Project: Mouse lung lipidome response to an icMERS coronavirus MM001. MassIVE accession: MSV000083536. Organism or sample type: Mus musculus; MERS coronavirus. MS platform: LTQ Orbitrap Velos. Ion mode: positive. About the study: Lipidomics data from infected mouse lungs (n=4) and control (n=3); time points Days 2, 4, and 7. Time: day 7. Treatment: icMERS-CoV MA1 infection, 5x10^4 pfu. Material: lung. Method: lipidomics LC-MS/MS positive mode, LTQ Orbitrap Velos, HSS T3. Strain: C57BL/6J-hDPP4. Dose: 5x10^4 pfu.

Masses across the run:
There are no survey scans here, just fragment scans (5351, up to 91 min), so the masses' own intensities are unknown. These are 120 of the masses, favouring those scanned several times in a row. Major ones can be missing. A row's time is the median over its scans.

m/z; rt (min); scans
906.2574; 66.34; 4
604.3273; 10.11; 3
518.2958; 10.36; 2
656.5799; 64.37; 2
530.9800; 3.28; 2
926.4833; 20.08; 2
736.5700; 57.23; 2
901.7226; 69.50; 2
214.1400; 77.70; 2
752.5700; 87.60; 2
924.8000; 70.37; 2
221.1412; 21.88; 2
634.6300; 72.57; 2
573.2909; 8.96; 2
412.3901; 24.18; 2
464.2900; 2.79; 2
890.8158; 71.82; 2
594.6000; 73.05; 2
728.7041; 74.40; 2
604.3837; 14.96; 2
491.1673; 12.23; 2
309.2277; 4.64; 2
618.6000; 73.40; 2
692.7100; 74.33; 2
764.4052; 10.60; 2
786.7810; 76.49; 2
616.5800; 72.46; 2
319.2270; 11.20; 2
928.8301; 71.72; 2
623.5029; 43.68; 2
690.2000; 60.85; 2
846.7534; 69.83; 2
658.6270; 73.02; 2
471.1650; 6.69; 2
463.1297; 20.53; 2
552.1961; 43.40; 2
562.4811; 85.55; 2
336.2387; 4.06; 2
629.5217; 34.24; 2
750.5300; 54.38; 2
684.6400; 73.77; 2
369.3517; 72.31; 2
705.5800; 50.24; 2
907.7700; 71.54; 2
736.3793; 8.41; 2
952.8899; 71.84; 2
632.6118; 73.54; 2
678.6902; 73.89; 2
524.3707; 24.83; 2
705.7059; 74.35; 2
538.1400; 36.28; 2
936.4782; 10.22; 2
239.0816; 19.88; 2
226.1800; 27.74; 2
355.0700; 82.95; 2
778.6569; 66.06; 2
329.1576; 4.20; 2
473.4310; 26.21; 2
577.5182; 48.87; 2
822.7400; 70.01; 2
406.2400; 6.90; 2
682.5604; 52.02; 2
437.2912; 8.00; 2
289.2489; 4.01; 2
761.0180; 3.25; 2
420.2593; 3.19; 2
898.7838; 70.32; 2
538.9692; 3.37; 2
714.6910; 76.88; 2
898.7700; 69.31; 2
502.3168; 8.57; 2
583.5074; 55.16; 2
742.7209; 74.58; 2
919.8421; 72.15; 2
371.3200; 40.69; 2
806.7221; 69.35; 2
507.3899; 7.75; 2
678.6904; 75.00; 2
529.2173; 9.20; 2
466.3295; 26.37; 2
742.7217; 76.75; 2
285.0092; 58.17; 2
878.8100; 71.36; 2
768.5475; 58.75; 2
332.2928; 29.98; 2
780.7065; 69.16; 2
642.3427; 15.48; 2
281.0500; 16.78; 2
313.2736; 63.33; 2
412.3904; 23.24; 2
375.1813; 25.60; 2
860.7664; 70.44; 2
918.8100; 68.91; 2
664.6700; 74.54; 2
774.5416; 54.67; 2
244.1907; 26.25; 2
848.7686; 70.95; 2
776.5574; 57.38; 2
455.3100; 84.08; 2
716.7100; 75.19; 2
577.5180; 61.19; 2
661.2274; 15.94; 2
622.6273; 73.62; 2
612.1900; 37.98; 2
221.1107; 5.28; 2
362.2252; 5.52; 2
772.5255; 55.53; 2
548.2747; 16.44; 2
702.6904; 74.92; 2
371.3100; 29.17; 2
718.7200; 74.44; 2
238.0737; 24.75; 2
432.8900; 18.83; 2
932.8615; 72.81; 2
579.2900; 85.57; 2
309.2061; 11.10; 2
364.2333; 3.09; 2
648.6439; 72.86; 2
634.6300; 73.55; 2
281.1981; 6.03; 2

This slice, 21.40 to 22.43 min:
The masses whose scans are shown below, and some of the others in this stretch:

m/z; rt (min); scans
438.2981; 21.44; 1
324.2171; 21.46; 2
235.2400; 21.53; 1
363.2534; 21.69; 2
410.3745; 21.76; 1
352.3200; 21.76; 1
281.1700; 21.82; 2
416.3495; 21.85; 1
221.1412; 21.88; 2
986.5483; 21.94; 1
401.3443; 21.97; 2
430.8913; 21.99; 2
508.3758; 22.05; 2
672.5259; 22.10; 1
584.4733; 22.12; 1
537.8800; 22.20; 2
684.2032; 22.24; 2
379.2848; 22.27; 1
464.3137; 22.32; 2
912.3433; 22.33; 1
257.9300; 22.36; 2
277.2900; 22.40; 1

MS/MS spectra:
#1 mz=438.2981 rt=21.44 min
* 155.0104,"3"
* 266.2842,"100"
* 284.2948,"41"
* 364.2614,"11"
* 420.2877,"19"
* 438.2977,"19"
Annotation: LPE O-16:1, C21H44NO6P, [M+H]+ (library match). Double-bond position and branching are not determined. Class: ether lysophosphatidylethanolamine.
Fragment ions:
  155.0104: C3H8O5P+
  266.2842: C18H36N+
  284.2948: C18H38NO+
  364.2614: C18H39NO4P+ (loss of C3H6O2)
  420.2877: C21H43NO5P+ (loss of H2O)
  438.2977: C21H45NO6P+ (precursor)

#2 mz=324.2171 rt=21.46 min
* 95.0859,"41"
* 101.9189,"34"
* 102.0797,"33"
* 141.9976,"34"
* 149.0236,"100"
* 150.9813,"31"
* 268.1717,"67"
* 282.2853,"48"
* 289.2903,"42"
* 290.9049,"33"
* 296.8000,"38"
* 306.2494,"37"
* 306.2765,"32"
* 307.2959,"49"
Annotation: Ion formula probably C18H30NO4+.

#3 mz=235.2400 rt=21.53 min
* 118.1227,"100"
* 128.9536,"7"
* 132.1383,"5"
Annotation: The ion at 118.1227 would be the monomer if this is a proton-bound dimer. Fragments with one fitting formula: 132.1383 C7H18NO+, 118.1227 C6H16NO+. No formula scored well. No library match.

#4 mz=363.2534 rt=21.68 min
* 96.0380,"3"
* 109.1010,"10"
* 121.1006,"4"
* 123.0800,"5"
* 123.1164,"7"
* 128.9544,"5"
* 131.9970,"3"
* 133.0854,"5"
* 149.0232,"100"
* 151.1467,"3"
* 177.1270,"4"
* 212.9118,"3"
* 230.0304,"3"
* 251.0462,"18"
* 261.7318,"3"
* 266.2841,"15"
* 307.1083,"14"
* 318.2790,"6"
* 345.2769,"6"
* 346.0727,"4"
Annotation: Fragments with one fitting formula: 123.1164 C9H15+, 109.1010 C8H13+. Candidate ion formulas, none certain: C22H35O4+ 0.44. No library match.

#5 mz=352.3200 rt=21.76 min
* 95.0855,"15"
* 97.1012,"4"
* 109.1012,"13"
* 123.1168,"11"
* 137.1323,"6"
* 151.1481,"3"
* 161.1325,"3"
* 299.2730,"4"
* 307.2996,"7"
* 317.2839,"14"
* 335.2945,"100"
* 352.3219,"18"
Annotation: Composition C22H42NO2+; not identified further. Confidence 0.99.
Fragment ions:
  95.0855: C7H11+
  109.1012: C8H13+
  123.1168: C9H15+
  137.1323: C10H17+
  299.2730: C22H35+ (loss of 2 H2O + NH3)
  307.2996: C21H39O+ (loss of CH3NO)
  317.2839: C22H37O+ (loss of H2O + NH3)
  335.2945: C22H39O2+ (loss of NH3)
  352.3219: C22H42NO2+ (precursor)

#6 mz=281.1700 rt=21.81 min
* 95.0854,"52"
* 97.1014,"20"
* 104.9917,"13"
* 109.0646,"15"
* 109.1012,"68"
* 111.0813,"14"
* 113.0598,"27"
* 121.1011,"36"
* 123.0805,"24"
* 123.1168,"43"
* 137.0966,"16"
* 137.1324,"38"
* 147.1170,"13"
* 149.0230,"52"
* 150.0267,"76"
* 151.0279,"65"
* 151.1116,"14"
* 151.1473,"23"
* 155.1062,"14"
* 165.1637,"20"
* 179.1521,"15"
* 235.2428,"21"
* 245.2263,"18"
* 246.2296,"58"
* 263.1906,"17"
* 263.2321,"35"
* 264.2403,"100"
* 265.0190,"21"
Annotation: Ion formula probably C14H26NaO4+. This spectrum alone may not be enough to confirm it. Confidence 0.61.
Fragment ions:
  95.0854: C7H11+
  97.1014: C7H13+
  109.0646: C7H9O+
  109.1012: C8H13+
  111.0813: C7H11O+
  113.0598: C6H9O2+
  121.1011: C9H13+
  123.0805: C8H11O+
  123.1168: C9H15+
  137.0966: C9H13O+
  137.1324: C10H17+
  147.1170: C11H15+
  151.1116: C10H15O+
  151.1473: C11H19+
  155.1062: C9H15O2+
  165.1637: C12H21+

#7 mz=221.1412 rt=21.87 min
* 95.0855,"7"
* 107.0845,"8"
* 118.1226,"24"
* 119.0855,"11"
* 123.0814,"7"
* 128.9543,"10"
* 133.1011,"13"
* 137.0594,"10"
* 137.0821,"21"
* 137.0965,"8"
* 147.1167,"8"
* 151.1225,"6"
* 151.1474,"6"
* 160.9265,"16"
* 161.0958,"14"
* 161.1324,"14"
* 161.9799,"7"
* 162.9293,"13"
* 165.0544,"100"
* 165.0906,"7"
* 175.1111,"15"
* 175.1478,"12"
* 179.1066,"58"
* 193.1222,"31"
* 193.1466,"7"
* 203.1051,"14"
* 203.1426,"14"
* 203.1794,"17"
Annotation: Fragments with one fitting formula: 161.1324 C12H17+, 151.1474 C11H19+, 147.1167 C11H15+, 118.1226 C6H16NO+. No formula scored well. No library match.

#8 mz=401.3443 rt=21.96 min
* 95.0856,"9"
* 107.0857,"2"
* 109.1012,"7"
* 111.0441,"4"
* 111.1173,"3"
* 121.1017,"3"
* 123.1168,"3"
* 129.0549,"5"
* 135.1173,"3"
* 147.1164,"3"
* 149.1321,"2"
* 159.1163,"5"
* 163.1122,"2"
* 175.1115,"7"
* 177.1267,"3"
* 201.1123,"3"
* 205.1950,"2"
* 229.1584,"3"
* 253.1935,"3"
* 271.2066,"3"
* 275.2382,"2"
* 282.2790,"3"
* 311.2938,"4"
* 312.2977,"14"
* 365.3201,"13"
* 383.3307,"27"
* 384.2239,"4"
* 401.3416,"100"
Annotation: Fragments with one fitting formula: 163.1122 C11H15O+, 159.1163 C12H15+, 149.1321 C11H17+, 147.1164 C11H15+, 135.1173 C10H15+, 123.1168 C9H15+, 121.1017 C9H13+, 111.1173 C8H15+, 109.1012 C8H13+, 107.0857 C8H11+, 95.0856 C7H11+. No formula scored well. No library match.

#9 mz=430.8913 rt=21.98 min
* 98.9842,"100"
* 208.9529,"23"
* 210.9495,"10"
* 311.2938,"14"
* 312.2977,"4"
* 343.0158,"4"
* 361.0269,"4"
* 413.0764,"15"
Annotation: Likely inorganic or metal-containing ion. Confidence 0.80.

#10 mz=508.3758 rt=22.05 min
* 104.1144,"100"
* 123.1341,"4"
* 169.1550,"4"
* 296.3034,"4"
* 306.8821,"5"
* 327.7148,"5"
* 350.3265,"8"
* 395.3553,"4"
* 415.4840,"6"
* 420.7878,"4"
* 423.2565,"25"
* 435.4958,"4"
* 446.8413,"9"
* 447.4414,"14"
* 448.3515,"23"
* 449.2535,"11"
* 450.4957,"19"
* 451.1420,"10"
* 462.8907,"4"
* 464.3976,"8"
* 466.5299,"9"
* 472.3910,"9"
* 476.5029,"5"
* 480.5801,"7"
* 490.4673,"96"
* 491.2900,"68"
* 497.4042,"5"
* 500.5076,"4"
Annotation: Ion formula probably C26H55NO6P+. Some main peaks are unassigned, so the spectrum may be mixed.

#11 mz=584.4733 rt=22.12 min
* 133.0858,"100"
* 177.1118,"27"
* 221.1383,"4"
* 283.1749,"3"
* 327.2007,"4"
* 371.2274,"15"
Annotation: Ion formula probably C30H66NO9+. Confidence 0.66. Class: Organooxygen compounds.
Possible structures for C30H62O9 [M+NH4]+ (probability):
  CCCCCCCCCCCCCCOCCOCCOCCOCCOCCOCCOCCOCCO 47%
  something else 53%
Fragment ions:
  133.0858: C6H13O3+
  177.1118: C8H17O4+
  371.2274: C16H35O9+

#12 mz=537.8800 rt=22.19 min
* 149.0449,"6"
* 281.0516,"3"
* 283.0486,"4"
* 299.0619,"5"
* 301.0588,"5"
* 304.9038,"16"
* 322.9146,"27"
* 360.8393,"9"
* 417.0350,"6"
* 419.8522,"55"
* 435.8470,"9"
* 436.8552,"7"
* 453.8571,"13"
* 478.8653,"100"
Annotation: Likely inorganic or metal-containing ion. Confidence 0.80.

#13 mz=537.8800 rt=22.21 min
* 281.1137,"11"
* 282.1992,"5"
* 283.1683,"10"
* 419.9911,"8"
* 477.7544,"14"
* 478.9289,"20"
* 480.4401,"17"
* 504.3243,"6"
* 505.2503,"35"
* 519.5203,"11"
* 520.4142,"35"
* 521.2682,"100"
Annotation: Likely inorganic or metal-containing ion. A better scan would help confirm this. Confidence 0.78.

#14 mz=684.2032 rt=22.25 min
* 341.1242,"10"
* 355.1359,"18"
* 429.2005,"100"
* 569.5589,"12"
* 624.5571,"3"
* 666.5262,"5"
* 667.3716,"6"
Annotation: Likely siloxane background ion. A better scan would help confirm this. Confidence 0.93.

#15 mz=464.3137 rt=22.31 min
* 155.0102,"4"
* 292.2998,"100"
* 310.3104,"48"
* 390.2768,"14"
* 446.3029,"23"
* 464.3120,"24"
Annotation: [M+H]+ of LPE O-18:2, C23H46NO6P. Confidence 0.95.
Fragment ions:
  292.2998: C20H38N+
  310.3104: C20H40NO+
  390.2768: C20H41NO4P+ (loss of C3H6O2)
  446.3029: C23H45NO5P+ (loss of H2O)
  464.3120: C23H47NO6P+ (precursor)

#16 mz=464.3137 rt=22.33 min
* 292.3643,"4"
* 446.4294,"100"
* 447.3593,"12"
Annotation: Composition C23H47NO6P+; not identified further. A better scan would help confirm this. Some main peaks are unassigned, so the spectrum may be mixed.

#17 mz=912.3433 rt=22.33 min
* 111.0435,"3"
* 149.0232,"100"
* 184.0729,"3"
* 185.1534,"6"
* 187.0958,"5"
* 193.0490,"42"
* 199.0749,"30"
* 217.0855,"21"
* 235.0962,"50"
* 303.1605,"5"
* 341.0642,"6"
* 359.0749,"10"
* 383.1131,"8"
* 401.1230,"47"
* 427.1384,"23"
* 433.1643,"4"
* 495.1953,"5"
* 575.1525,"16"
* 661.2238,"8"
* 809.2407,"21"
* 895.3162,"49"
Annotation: Ion C49H54NO16+, likely [M+NH4]+ of C49H50O16; structure open. Confidence 0.85.
Fragment ions:
  149.0232: C8H5O3+
  185.1534: C11H21O2+
  187.0958: C9H15O4+
  193.0490: C10H9O4+
  199.0749: C13H11O2+
  217.0855: C13H13O3+
  235.0962: C13H15O4+
  303.1605: C18H23O4+
  341.0642: C18H13O7+
  359.0749: C18H15O8+
  383.1131: C21H19O7+
  401.1230: C21H21O8+
  427.1384: C23H23O8+
  495.1953: C35H27O3+
  575.1525: C31H27O11+
  661.2238: C36H37O12+
  809.2407: C44H41O15+
  895.3162: C49H51O16+ (loss of NH3)

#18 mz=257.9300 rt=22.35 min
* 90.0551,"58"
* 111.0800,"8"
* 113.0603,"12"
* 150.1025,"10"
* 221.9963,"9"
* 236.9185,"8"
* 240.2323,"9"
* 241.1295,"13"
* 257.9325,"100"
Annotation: No formula scored well. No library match.

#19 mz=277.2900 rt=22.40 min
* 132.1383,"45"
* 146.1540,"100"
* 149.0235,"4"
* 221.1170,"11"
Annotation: No formula scored well. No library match.

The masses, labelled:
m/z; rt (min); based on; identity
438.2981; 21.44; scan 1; putatively LPE O-16:1, C21H44NO6P [M+H]+
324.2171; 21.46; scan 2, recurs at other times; tentatively C18H30NO4+ (perhaps background, or a peak's tail)
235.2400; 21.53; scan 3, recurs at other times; no label (perhaps background, or a peak's tail)
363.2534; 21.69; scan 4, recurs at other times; no label (perhaps background, or a peak's tail)
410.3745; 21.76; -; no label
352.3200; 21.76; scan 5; C22H42NO2+
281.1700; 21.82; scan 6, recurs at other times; tentatively C14H26NaO4+ (perhaps background, or a peak's tail)
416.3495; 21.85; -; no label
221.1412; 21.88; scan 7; no label
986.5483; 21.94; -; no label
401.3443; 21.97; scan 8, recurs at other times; no label (perhaps background, or a peak's tail)
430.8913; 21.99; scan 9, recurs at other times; probably an inorganic or metal-containing ion (perhaps background, or a peak's tail)
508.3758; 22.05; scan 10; tentatively C26H55NO6P+ (the spectrum may be mixed)
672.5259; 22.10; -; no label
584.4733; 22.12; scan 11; tentatively C30H66NO9+
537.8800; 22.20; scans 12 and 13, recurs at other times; probably an inorganic or metal-containing ion (perhaps background, or a peak's tail)
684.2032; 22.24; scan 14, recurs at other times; probably a siloxane background ion (perhaps background, or a peak's tail)
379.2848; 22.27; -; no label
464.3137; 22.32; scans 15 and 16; LPE O-18:2, C23H46NO6P [M+H]+
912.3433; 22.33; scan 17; probably C49H50O16 [M+NH4]+
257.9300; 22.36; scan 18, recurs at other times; no label (perhaps background, or a peak's tail)
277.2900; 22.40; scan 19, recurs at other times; no label (perhaps background, or a peak's tail)